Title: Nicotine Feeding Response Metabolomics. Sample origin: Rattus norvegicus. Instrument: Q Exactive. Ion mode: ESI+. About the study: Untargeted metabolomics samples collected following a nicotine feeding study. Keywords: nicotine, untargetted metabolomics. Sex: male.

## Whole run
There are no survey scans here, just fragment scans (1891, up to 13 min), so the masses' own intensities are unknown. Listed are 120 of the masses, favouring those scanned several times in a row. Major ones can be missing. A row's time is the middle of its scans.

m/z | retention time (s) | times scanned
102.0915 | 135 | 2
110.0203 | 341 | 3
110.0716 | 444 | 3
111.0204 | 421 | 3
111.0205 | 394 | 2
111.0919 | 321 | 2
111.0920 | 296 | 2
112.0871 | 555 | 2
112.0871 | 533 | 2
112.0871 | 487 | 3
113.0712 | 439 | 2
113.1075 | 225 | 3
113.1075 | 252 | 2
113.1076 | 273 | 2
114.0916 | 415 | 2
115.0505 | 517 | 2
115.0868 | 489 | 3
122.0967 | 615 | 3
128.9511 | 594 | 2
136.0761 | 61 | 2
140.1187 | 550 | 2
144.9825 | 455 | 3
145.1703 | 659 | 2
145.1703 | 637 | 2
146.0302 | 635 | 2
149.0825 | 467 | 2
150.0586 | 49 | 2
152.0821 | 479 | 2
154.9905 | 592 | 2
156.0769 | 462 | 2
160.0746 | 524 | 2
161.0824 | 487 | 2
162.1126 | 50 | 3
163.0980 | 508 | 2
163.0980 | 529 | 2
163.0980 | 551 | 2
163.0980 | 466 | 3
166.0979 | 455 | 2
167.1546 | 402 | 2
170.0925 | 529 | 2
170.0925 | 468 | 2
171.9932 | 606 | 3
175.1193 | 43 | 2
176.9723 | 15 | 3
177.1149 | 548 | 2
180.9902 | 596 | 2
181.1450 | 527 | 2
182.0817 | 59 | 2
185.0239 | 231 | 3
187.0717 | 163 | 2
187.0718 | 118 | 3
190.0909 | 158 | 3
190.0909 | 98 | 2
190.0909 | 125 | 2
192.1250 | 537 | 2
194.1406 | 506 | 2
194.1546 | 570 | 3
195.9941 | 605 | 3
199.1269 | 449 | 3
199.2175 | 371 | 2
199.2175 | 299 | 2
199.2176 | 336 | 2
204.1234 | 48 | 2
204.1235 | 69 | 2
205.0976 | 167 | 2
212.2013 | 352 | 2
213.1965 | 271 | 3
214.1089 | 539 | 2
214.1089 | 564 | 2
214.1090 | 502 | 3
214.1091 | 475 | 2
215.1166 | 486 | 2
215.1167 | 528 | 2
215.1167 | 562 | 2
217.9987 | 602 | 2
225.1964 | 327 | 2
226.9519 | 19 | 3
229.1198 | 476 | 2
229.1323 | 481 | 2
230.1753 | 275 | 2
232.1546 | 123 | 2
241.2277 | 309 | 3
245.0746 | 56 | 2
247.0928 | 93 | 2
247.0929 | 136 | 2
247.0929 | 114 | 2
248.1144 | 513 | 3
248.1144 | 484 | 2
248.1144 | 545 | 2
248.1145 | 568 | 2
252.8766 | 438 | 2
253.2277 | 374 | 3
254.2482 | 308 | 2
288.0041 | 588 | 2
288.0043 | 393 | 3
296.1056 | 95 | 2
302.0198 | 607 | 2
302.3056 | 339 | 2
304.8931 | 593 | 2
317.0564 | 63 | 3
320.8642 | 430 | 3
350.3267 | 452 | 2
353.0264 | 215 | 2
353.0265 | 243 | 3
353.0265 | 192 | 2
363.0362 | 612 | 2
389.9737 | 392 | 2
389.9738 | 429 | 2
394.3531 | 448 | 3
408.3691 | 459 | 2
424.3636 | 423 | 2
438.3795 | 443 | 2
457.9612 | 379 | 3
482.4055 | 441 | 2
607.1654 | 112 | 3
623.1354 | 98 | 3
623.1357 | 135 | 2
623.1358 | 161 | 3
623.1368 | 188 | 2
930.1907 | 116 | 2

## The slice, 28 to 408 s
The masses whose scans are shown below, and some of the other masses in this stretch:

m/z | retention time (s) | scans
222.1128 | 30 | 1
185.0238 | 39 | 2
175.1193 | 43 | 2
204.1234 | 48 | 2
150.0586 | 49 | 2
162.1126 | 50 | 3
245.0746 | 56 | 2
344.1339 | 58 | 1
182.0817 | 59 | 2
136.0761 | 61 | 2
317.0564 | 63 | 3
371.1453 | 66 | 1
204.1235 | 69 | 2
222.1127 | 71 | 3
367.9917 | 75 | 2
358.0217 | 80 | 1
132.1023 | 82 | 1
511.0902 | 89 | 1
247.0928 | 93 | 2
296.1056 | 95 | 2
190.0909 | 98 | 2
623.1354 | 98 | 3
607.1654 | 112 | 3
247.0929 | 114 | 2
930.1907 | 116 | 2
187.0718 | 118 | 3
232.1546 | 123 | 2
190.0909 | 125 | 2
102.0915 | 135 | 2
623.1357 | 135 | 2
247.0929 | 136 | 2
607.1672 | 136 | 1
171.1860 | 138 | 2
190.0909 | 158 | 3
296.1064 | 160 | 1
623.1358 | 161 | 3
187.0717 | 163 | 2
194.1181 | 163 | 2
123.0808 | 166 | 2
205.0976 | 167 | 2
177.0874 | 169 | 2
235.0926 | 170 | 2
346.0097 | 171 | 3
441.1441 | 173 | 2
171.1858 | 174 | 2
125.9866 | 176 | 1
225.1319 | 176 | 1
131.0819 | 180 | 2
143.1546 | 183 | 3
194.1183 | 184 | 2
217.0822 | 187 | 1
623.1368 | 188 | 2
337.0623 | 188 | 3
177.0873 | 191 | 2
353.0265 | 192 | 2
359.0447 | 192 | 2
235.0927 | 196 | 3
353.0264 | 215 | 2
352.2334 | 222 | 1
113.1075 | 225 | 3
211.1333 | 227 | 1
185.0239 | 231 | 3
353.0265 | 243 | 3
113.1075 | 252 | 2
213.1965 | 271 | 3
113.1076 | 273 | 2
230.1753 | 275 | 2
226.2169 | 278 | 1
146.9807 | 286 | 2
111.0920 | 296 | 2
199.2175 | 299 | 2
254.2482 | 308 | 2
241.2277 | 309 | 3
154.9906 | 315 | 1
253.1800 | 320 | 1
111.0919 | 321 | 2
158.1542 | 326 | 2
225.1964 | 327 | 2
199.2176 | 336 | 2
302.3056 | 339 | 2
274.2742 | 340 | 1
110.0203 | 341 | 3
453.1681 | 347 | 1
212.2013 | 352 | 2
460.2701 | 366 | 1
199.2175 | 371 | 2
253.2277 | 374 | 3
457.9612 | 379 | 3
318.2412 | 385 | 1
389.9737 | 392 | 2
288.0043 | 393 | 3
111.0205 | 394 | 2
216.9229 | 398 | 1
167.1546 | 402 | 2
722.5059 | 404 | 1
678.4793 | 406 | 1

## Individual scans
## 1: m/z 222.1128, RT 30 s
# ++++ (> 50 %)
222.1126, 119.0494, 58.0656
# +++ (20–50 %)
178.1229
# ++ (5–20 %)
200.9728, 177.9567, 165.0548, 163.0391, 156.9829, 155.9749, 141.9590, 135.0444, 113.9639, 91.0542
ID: Ion formula C12H16NO3+; adduct and structure open.
Peaks: 58.0656 C3H8N+; 91.0542 C7H7+; 119.0494 C8H7O+; 135.0444 C8H7O2+; 163.0391 C9H7O3+; 165.0548 C9H9O3+; 178.1229 C11H16NO+; 222.1126 C12H16NO3+ (precursor)

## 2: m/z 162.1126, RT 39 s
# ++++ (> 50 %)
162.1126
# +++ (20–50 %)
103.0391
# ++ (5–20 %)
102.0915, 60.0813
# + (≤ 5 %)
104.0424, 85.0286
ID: Ion formula C7H16NO3+; adduct and structure open.
Peaks: 60.0813 C3H10N+; 85.0286 C4H5O2+; 102.0915 C5H12NO+; 103.0391 C4H7O3+; 162.1126 C7H16NO3+ (precursor)

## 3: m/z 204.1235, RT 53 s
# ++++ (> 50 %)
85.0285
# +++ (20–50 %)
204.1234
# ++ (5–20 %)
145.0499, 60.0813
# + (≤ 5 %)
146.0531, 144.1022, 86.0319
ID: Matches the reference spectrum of Acetylcarnitine. Formula C9H18NO4, ion [M]+, structure CC(=O)OC(CC(=O)O)C[N+](C)(C)C. Shorthand CAR 2:0. Belongs to Lipids and lipid-like molecules > Fatty Acyls.
Peaks: 60.0813 C3H10N+ protonated trimethylamine; 85.0285 C4H5O2+ acylcarnitine marker; 144.1022 C7H14NO2+; 145.0499 C6H9O4+ (*CC(CC(=O)O)OC(C)=O); 204.1234 C9H18NO4+ (precursor)

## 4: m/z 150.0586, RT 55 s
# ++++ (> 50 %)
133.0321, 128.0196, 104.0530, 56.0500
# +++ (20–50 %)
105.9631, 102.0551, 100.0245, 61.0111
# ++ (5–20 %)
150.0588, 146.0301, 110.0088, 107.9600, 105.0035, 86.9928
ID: Methionine, CSCCC(N)C(=O)O; C5H11NO2S, [M+H]+. No standard was run. Likely class: Carboxylic acids and derivatives.
Peaks: 56.0500 C3H6N+; 61.0111 C2H5S+; 102.0551 C4H8NO2+; 104.0530 C4H10NS+; 133.0321 C5H9O2S+; 150.0588 C5H12NO2S+ (precursor)
Chance of each structure for C5H11NO2S [M+H]+: Methionine, CSCCC(N)C(=O)O: 0.91; other: 0.09

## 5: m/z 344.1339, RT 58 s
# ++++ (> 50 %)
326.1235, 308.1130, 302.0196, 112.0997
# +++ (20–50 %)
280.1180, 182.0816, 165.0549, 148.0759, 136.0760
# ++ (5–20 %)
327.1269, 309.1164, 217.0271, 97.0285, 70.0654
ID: Likely N-Fructosyl tyrosine, O=C(O)C(Cc1ccc(O)cc1)NCC1(O)OC(CO)C(O)C1O or a close isomer (C15H21NO8, [M+H]+). Likely class: Carboxylic acids and derivatives.
Peaks: 70.0654 C4H8N+; 97.0285 C5H5O2+; 136.0760 C8H10NO+; 148.0759 C9H10NO+; 165.0549 C9H9O3+; 182.0816 C9H12NO3+; 280.1180 C14H18NO5+; 308.1130 C15H18NO6+; 326.1235 C15H20NO7+
Chance of each structure for C15H21NO8 [M+H]+: N-Fructosyl tyrosine, O=C(O)C(Cc1ccc(O)cc1)NCC1(O)OC(CO)C(O)C1O: 0.26; N-(1-deoxy-fructopyranos-1-yl)-tyrosine betaine, O=C(O)C(Cc1ccc(O)cc1)NCC1(O)OCC(O)C(O)C1O: 0.10; other: 0.64

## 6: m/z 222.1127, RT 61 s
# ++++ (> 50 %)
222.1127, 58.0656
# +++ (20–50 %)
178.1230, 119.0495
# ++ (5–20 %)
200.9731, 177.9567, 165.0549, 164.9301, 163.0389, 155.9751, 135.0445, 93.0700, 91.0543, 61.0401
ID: Ion formula C12H16NO3+; adduct and structure open.
Peaks: 58.0656 C3H8N+; 91.0543 C7H7+; 93.0700 C7H9+; 119.0495 C8H7O+; 135.0445 C8H7O2+; 163.0389 C9H7O3+; 165.0549 C9H9O3+; 178.1230 C11H16NO+; 222.1127 C12H16NO3+ (precursor)

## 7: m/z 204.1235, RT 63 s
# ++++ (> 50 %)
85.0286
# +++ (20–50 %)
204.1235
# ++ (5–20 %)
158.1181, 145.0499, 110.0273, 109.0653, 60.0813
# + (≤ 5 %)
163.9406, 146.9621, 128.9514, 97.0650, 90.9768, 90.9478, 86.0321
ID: Ion formula C9H18NO4+; adduct and structure open.
Peaks: 60.0813 C3H10N+; 85.0286 C4H5O2+; 109.0653 C7H9O+; 145.0499 C6H9O4+; 158.1181 C8H16NO2+; 204.1235 C9H18NO4+ (precursor)

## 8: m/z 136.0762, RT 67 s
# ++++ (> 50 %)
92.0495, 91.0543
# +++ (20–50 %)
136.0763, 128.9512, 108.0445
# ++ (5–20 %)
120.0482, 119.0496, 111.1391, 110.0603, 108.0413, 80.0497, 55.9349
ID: Ion formula C8H10NO+; adduct and structure open. Possibly formed in the source.
Peaks: 80.0497 C5H6N+; 91.0543 C7H7+; 92.0495 C6H6N+; 108.0445 C6H6NO+; 110.0603 C6H8NO+; 119.0496 C8H7O+; 136.0763 C8H10NO+ (precursor)

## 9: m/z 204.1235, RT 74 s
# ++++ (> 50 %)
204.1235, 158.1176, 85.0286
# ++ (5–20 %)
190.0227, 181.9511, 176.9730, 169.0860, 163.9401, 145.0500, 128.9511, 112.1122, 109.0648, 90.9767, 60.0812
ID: Ion formula C9H18NO4+; adduct and structure open.
Peaks: 60.0812 C3H10N+; 85.0286 C4H5O2+; 109.0648 C7H9O+; 112.1122 C7H14N+; 145.0500 C6H9O4+; 158.1176 C8H16NO2+; 169.0860 C9H13O3+; 204.1235 C9H18NO4+ (precursor)

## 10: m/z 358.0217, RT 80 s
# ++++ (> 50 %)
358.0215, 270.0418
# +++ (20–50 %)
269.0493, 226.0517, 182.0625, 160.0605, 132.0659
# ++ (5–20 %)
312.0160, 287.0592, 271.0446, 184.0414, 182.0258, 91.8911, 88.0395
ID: Losses from the precursor: CH2O2 to 312.0160. Small ions: 132.0659 C5H10NO3+, 88.0395 C3H6NO2+. No confident formula. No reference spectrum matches.

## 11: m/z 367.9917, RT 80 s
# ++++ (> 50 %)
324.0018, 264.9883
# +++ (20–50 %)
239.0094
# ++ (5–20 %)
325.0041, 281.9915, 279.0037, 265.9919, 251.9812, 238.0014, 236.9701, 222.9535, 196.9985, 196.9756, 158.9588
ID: Reads as metal adduct ion.

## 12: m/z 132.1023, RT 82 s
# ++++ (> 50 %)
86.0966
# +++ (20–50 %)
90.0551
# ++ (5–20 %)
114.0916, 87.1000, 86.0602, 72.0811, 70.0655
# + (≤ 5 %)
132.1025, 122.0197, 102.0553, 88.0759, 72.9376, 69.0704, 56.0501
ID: [M+H]+ of C6H13NO2; a weak lead is Leucine, CC(C)CC(N)C(=O)O or something close to it. Likely class: Carboxylic acids and derivatives.
Peaks: 70.0655 C4H8N+; 72.0811 C4H10N+; 86.0602 C4H8NO+; 86.0966 C5H12N+; 90.0551 C3H8NO2+; 114.0916 C6H12NO+; 132.1025 C6H14NO2+ (precursor)

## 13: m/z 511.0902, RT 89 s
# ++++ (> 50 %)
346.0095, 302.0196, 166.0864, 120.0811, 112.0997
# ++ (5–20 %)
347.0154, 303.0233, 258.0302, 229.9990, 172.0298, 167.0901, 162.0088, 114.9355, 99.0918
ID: Small ions: 120.0811 C8H10N+, 99.0918 C5H11N2+. Possible markers: 120.0811 (phenylalanine immonium). No confident formula. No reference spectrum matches.

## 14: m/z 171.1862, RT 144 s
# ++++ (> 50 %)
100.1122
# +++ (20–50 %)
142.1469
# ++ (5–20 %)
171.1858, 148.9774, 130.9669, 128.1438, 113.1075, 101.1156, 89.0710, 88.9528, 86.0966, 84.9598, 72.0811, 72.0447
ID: Ion C10H23N2+, likely [M+H]+ of C10H22N2; structure open.
Peaks: 72.0811 C4H10N+; 86.0966 C5H12N+; 100.1122 C6H14N+; 113.1075 C6H13N2+; 128.1438 C8H18N+; 171.1858 C10H23N2+ (precursor)
Chance of each structure for C10H22N2 [M+H]+: N,N,N',N'-tetraethylethene-1,2-diamine, CCN(C=CN(CC)CC)CC: 0.15; other: 0.85

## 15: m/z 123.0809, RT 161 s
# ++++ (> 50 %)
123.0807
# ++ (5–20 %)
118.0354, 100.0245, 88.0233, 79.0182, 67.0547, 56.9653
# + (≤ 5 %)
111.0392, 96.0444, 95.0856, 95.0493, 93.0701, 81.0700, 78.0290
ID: Ion C8H11O+, likely [M+H]+ of C8H10O; structure open.

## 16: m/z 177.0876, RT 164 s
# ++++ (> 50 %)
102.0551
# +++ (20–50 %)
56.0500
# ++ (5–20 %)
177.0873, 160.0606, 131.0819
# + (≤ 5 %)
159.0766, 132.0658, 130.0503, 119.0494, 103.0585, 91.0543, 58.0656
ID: Likely Ethylenediaminediacetic acid, O=C(O)CNCCNCC(=O)O (C6H12N2O4, [M+H]+). Likely class: Carboxylic acids and derivatives.
Peaks: 56.0500 C3H6N+; 102.0551 C4H8NO2+ (*CCNCC(=O)O); 131.0819 C5H11N2O2+; 160.0606 C6H10NO4+; 177.0873 C6H13N2O4+ (precursor)
Chance of each structure for C6H12N2O4 [M+H]+: Ethylenediaminediacetic acid, O=C(O)CNCCNCC(=O)O: 0.72; 2-[2-aminoethyl(carboxymethyl)amino]acetic acid, NCCN(CC(=O)O)CC(=O)O: 0.11; other: 0.17

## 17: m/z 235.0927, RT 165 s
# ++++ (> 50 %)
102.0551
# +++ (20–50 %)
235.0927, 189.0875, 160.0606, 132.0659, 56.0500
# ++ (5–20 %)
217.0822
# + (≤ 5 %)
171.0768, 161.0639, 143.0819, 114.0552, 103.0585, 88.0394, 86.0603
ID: Likely Ethylenediaminetriacetic acid, O=C(O)CNCCN(CC(=O)O)CC(=O)O (C8H14N2O6, [M+H]+). Likely class: Carboxylic acids and derivatives.
Peaks: 56.0500 C3H6N+; 102.0551 C4H8NO2+ (*CCNCC(=O)O); 132.0659 C5H10NO3+; 160.0606 C6H10NO4+ (*CCN(CC(=O)O)CC(=O)O); 189.0875 C7H13N2O4+; 217.0822 C8H13N2O5+; 235.0927 C8H15N2O6+ (precursor)
Chance of each structure for C8H14N2O6 [M+H]+: Ethylenediaminetriacetic acid, O=C(O)CNCCN(CC(=O)O)CC(=O)O: 0.71; other: 0.29

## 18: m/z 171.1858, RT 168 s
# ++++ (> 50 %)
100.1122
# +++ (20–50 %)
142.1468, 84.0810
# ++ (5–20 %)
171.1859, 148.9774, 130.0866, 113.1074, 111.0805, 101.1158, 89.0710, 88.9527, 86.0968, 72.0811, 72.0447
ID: Ion C10H23N2+, likely [M+H]+ of C10H22N2; structure open.
Peaks: 72.0811 C4H10N+; 84.0810 C5H10N+; 86.0968 C5H12N+; 100.1122 C6H14N+; 113.1074 C6H13N2+; 171.1859 C10H23N2+ (precursor)
Chance of each structure for C10H22N2 [M+H]+: N,N,N',N'-tetraethylethene-1,2-diamine, CCN(C=CN(CC)CC)CC: 0.15; other: 0.85

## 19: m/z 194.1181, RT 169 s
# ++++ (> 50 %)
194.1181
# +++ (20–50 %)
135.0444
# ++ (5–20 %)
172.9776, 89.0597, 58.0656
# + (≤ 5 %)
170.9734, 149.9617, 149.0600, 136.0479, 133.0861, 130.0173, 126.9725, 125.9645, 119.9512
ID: Ion formula probably C11H16NO2+.
Peaks: 58.0656 C3H8N+; 135.0444 C8H7O2+; 149.0600 C9H9O2+; 194.1181 C11H16NO2+ (precursor)
Chance of each structure for C11H16NO2 [M]+: (3-carboxyphenyl)methyl-trimethylazanium, C[N+](C)(C)Cc1cccc(C(=O)O)c1: 0.47; (4-carboxyphenyl)methyl-trimethylazanium, C[N+](C)(C)Cc1ccc(C(=O)O)cc1: 0.05; other: 0.48

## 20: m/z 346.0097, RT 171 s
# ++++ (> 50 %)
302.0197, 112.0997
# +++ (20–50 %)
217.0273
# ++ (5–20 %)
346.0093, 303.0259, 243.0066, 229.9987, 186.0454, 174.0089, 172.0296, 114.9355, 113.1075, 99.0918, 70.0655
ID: Likely iron adduct ion: FeC10H14N2O8+. A better scan would help confirm this.

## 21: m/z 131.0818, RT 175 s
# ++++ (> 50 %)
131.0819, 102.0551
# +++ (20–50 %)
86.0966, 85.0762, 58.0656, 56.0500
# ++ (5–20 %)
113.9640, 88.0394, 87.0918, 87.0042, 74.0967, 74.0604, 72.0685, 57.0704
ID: Ion C5H11N2O2+, likely [M+H]+ of C5H10N2O2; structure open.
Peaks: 56.0500 C3H6N+; 57.0704 C4H9+; 58.0656 C3H8N+; 74.0604 C3H8NO+; 85.0762 C4H9N2+; 87.0918 C4H11N2+; 88.0394 C3H6NO2+; 102.0551 C4H8NO2+; 131.0819 C5H11N2O2+ (precursor)
Chance of each structure for C5H10N2O2 [M+H]+: 2-imidazolidin-1-ylacetic acid, O=C(O)CN1CCNC1: 0.26; other: 0.74

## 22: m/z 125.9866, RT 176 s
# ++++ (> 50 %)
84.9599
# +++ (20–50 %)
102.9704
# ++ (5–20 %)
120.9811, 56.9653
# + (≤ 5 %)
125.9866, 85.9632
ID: Likely calcium adduct ion: CaC3H4NO2+.

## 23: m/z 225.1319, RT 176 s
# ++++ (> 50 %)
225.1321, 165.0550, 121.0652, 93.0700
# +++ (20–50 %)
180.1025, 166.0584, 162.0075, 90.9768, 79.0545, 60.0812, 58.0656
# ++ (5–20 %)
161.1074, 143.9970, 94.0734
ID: Ion formula C12H18NO3+; adduct and structure open. What was isolated is the M+1 isotope of that ion.

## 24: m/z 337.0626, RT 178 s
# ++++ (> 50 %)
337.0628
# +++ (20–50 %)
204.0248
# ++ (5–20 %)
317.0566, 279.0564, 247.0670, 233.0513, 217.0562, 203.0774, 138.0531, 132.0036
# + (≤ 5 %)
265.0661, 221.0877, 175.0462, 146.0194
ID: Losses from the precursor: HF to 317.0566. No confident formula. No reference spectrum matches.

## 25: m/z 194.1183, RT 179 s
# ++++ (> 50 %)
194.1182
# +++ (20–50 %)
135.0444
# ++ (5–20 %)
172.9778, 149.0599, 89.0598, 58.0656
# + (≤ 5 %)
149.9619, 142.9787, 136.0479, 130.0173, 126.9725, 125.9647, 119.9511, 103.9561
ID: Ion formula probably C11H16NO2+.
Peaks: 58.0656 C3H8N+; 135.0444 C8H7O2+; 149.0599 C9H9O2+; 194.1182 C11H16NO2+ (precursor)
Chance of each structure for C11H16NO2 [M]+: (3-carboxyphenyl)methyl-trimethylazanium, C[N+](C)(C)Cc1cccc(C(=O)O)c1: 0.47; (4-carboxyphenyl)methyl-trimethylazanium, C[N+](C)(C)Cc1ccc(C(=O)O)cc1: 0.05; other: 0.48

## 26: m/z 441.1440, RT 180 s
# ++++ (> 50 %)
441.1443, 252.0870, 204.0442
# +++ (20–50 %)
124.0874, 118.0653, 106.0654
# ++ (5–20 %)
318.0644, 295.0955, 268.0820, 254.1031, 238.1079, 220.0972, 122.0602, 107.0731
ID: Ion formula probably C18H25N4O7S+.
Peaks: 106.0654 C7H8N+; 107.0731 C7H9N+•; 118.0653 C8H8N+; 122.0602 C7H8NO+; 124.0874 C6H10N3+; 220.0972 C12H14NO3+; 238.1079 C12H16NO4+; 252.0870 C12H14NO5+; 254.1031 C12H16NO5+; 268.0820 C12H14NO6+; 318.0644 C12H16NO7S+; 441.1443 C18H25N4O7S+ (precursor)
Chance of each structure for C18H24N4O7S [M+H]+: Cc1cc(C)nc(NS(=O)(=O)c2ccc(NC3OC(CO)C(O)C(O)C3O)cc2)n1: 0.17; Cc1cc(C)nc(NS(=O)(=O)c2ccc(NCC(=O)C(O)C(O)C(O)CO)cc2)n1 (in silico): 0.06; other: 0.77

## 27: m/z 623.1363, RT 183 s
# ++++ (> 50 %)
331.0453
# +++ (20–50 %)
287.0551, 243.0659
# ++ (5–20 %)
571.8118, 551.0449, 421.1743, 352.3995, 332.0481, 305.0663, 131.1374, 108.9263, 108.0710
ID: Candidate ion formulas, none certain: C26H27N2O16+, score 0.21. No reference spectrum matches.

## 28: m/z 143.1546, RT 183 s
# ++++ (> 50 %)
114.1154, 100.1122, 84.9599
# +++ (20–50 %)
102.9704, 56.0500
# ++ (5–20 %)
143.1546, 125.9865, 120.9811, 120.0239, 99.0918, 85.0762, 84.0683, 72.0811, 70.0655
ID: Ion C8H19N2+, likely [M+H]+ of C8H18N2; structure open.
Peaks: 56.0500 C3H6N+; 70.0655 C4H8N+; 72.0811 C4H10N+; 85.0762 C4H9N2+; 99.0918 C5H11N2+; 100.1122 C6H14N+; 143.1546 C8H19N2+ (precursor)

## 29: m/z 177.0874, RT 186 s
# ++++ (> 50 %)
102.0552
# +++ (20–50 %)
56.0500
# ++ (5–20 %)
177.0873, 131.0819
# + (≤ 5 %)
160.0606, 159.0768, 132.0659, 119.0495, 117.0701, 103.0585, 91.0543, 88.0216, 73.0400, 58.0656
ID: Likely Ethylenediaminediacetic acid, O=C(O)CNCCNCC(=O)O (C6H12N2O4, [M+H]+). Likely class: Carboxylic acids and derivatives.
Peaks: 56.0500 C3H6N+; 102.0552 C4H8NO2+ (*CCNCC(=O)O); 131.0819 C5H11N2O2+; 159.0768 C6H11N2O3+; 177.0873 C6H13N2O4+ (precursor)
Chance of each structure for C6H12N2O4 [M+H]+: Ethylenediaminediacetic acid, O=C(O)CNCCNCC(=O)O: 0.72; 2-[2-aminoethyl(carboxymethyl)amino]acetic acid, NCCN(CC(=O)O)CC(=O)O: 0.11; other: 0.17

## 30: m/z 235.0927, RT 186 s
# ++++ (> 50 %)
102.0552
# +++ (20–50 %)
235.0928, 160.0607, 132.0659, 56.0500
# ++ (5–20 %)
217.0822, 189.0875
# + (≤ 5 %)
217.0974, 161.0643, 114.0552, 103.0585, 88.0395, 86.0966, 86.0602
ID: Likely Ethylenediaminetriacetic acid, O=C(O)CNCCN(CC(=O)O)CC(=O)O (C8H14N2O6, [M+H]+). Likely class: Carboxylic acids and derivatives.
Peaks: 56.0500 C3H6N+; 102.0552 C4H8NO2+ (*CCNCC(=O)O); 132.0659 C5H10NO3+; 160.0607 C6H10NO4+ (*CCN(CC(=O)O)CC(=O)O); 189.0875 C7H13N2O4+; 217.0822 C8H13N2O5+; 235.0928 C8H15N2O6+ (precursor)
Chance of each structure for C8H14N2O6 [M+H]+: Ethylenediaminetriacetic acid, O=C(O)CNCCN(CC(=O)O)CC(=O)O: 0.71; other: 0.29

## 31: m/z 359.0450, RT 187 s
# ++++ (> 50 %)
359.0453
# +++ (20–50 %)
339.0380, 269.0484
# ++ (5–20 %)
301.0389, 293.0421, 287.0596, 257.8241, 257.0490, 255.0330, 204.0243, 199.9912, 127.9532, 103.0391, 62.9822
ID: Losses from the precursor: HF to 339.0380. Small ions: 103.0391 C4H7O3+. No confident formula. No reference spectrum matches.

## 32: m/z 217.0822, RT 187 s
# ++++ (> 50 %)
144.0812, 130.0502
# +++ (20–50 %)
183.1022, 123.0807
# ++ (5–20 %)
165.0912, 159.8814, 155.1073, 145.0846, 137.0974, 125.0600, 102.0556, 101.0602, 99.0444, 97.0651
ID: Ion formula C8H13N2O5+; adduct and structure open. A better scan would help confirm this. Some main peaks are unassigned, so the spectrum may be mixed.

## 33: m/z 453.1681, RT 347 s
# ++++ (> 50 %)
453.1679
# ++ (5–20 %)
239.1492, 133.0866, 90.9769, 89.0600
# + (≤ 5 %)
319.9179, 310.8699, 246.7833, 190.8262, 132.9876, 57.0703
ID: Ion formula probably C24H30KO6+.
Peaks: 57.0703 C4H9+; 239.1492 C10H23O6+; 453.1679 C24H30KO6+ (precursor)

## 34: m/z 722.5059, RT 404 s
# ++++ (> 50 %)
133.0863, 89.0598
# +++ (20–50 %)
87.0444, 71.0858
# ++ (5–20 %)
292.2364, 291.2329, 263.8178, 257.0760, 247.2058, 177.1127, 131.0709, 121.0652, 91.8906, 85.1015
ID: [M+NH4]+ of C37H68O12; a weak lead is CCCCCCCCCc1ccc(OCCOCCOCCOCCOCCOCCOCCOCCOCCOCCOCCO)cc1 or something close to it. Likely class: Phenol ethers.
Peaks: 71.0858 C5H11+; 85.1015 C6H13+; 87.0444 C4H7O2+; 89.0598 C4H9O2+; 121.0652 C8H9O+; 131.0709 C6H11O3+; 133.0863 C6H13O3+; 177.1127 C8H17O4+; 247.2058 C17H27O+; 291.2329 C19H31O2+
Chance of each structure for C37H68O12 [M+NH4]+: CCCCCCCCCc1ccc(OCCOCCOCCOCCOCCOCCOCCOCCOCCOCCOCCO)cc1: 0.37; CCCCCCC(C)(C)c1ccc(OCCOCCOCCOCCOCCOCCOCCOCCOCCOCCOCCO)cc1: 0.11; CCC(C)CCC(CC)c1ccc(OCCOCCOCCOCCOCCOCCOCCOCCOCCOCCOCCO)cc1: 0.06; other: 0.46

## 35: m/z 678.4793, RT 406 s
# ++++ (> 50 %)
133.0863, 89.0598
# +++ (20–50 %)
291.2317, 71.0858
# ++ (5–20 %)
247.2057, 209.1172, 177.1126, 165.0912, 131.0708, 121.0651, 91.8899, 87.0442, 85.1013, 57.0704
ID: Ion C35H68NO11+, likely [M+NH4]+ of C35H64O11; structure open. Likely class: Phenol ethers.
Peaks: 57.0704 C4H9+; 71.0858 C5H11+; 85.1013 C6H13+; 87.0442 C4H7O2+; 89.0598 C4H9O2+; 121.0651 C8H9O+; 131.0708 C6H11O3+; 133.0863 C6H13O3+; 165.0912 C10H13O2+; 177.1126 C8H17O4+; 209.1172 C12H17O3+; 247.2057 C17H27O+; 291.2317 C19H31O2+
Chance of each structure for C35H64O11 [M+NH4]+: CCCCCCCCCc1ccc(OCCOCCOCCOCCOCCOCCOCCOCCOCCOCCO)cc1: 0.29; CCCCCCC(C)(C)c1ccc(OCCOCCOCCOCCOCCOCCOCCOCCOCCOCCO)cc1: 0.14; CC(C)C(C)CC(C)(C)c1ccc(OCCOCCOCCOCCOCCOCCOCCOCCOCCOCCO)cc1: 0.06; CC(C)CCCCCCc1ccc(OCCOCCOCCOCCOCCOCCOCCOCCOCCOCCO)cc1: 0.03; other: 0.48

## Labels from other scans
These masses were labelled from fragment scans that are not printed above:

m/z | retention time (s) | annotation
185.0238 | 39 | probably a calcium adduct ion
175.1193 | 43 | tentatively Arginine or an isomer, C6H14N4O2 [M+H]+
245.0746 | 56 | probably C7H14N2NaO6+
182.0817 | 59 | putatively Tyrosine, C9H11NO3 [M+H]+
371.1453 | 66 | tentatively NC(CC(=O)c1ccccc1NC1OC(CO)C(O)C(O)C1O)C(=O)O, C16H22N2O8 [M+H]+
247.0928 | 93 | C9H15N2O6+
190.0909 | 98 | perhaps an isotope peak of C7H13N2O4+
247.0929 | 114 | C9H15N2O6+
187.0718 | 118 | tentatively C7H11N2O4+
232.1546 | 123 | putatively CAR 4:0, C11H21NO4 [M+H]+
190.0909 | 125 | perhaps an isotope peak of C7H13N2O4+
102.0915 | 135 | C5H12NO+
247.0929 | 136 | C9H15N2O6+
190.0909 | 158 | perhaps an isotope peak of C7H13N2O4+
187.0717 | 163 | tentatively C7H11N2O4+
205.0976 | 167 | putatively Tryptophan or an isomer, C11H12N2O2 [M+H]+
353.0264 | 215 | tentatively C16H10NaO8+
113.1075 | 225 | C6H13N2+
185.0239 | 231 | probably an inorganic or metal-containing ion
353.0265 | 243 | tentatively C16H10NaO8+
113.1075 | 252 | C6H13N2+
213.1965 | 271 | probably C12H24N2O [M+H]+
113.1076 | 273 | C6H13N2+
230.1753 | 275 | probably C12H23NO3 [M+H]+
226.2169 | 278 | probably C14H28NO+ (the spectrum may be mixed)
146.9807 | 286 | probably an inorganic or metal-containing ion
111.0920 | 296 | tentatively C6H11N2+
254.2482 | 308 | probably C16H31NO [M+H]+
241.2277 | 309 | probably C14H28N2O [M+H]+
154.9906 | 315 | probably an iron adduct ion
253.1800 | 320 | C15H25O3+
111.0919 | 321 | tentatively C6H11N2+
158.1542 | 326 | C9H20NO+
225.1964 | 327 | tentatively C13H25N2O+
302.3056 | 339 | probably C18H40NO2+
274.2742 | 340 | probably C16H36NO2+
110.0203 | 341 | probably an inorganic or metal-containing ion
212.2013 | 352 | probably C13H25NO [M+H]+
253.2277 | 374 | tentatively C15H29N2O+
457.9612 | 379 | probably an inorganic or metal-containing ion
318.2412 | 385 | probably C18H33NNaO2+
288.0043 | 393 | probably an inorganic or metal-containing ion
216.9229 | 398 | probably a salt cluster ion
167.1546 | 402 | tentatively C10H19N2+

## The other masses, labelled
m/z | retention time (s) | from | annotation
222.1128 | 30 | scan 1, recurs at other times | C12H16NO3+ (perhaps background, or a peak's tail)
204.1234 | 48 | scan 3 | putatively Acetylcarnitine, C9H18NO4 [M]+
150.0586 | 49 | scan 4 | Methionine, C5H11NO2S [M+H]+
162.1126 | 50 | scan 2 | C7H16NO3+
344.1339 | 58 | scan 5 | likely N-Fructosyl tyrosine or an isomer, C15H21NO8 [M+H]+
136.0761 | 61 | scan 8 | C8H10NO+
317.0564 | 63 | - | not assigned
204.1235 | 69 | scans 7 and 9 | C9H18NO4+
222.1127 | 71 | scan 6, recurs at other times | C12H16NO3+ (perhaps background, or a peak's tail)
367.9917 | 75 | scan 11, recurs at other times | probably a metal adduct ion (perhaps background, or a peak's tail)
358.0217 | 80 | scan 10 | not assigned
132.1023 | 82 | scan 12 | tentatively Leucine or an isomer, C6H13NO2 [M+H]+
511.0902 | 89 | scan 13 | not assigned
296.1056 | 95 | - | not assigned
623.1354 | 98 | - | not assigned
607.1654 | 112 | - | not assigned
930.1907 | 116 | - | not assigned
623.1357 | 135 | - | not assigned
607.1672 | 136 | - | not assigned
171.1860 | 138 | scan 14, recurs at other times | probably C10H22N2 [M+H]+ (perhaps background, or a peak's tail)
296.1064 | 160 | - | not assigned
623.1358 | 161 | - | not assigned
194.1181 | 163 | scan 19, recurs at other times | tentatively C11H16NO2+ (perhaps background, or a peak's tail)
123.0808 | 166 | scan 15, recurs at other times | probably C8H10O [M+H]+ (perhaps background, or a peak's tail)
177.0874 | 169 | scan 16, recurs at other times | likely Ethylenediaminediacetic acid, C6H12N2O4 [M+H]+ (perhaps background, or a peak's tail)
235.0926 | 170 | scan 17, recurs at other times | likely Ethylenediaminetriacetic acid, C8H14N2O6 [M+H]+ (perhaps background, or a peak's tail)
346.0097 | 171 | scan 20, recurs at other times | probably an iron adduct ion (perhaps background, or a peak's tail)
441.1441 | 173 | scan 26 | tentatively C18H25N4O7S+
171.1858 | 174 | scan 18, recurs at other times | probably C10H22N2 [M+H]+ (perhaps background, or a peak's tail)
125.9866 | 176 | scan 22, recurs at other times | probably a calcium adduct ion (perhaps background, or a peak's tail)
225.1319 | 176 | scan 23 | perhaps an isotope peak of C12H18NO3+
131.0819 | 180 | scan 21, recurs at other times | probably C5H10N2O2 [M+H]+ (perhaps background, or a peak's tail)
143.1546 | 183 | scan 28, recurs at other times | probably C8H18N2 [M+H]+ (perhaps background, or a peak's tail)
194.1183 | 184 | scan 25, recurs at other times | tentatively C11H16NO2+ (perhaps background, or a peak's tail)
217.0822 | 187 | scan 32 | probably C8H13N2O5+ (the spectrum may be mixed)
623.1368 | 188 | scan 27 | not assigned
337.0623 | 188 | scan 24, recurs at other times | not assigned (perhaps background, or a peak's tail)
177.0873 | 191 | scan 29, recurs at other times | likely Ethylenediaminediacetic acid, C6H12N2O4 [M+H]+ (perhaps background, or a peak's tail)
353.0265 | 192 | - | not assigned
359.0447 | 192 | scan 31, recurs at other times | not assigned (perhaps background, or a peak's tail)
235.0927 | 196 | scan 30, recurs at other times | likely Ethylenediaminetriacetic acid, C8H14N2O6 [M+H]+ (perhaps background, or a peak's tail)
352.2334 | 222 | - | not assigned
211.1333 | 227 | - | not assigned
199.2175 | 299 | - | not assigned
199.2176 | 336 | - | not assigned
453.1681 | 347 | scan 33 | tentatively C24H30KO6+
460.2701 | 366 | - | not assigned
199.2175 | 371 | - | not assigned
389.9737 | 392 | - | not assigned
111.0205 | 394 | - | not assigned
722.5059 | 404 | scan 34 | tentatively CCCCCCCCCc1ccc(OCCOCCOCCOCCOCCOCCOCCOCCOCCOCCOCCO)cc1 or an isomer, C37H68O12 [M+NH4]+, usually a lab contaminant
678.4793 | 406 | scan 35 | probably C35H64O11 [M+NH4]+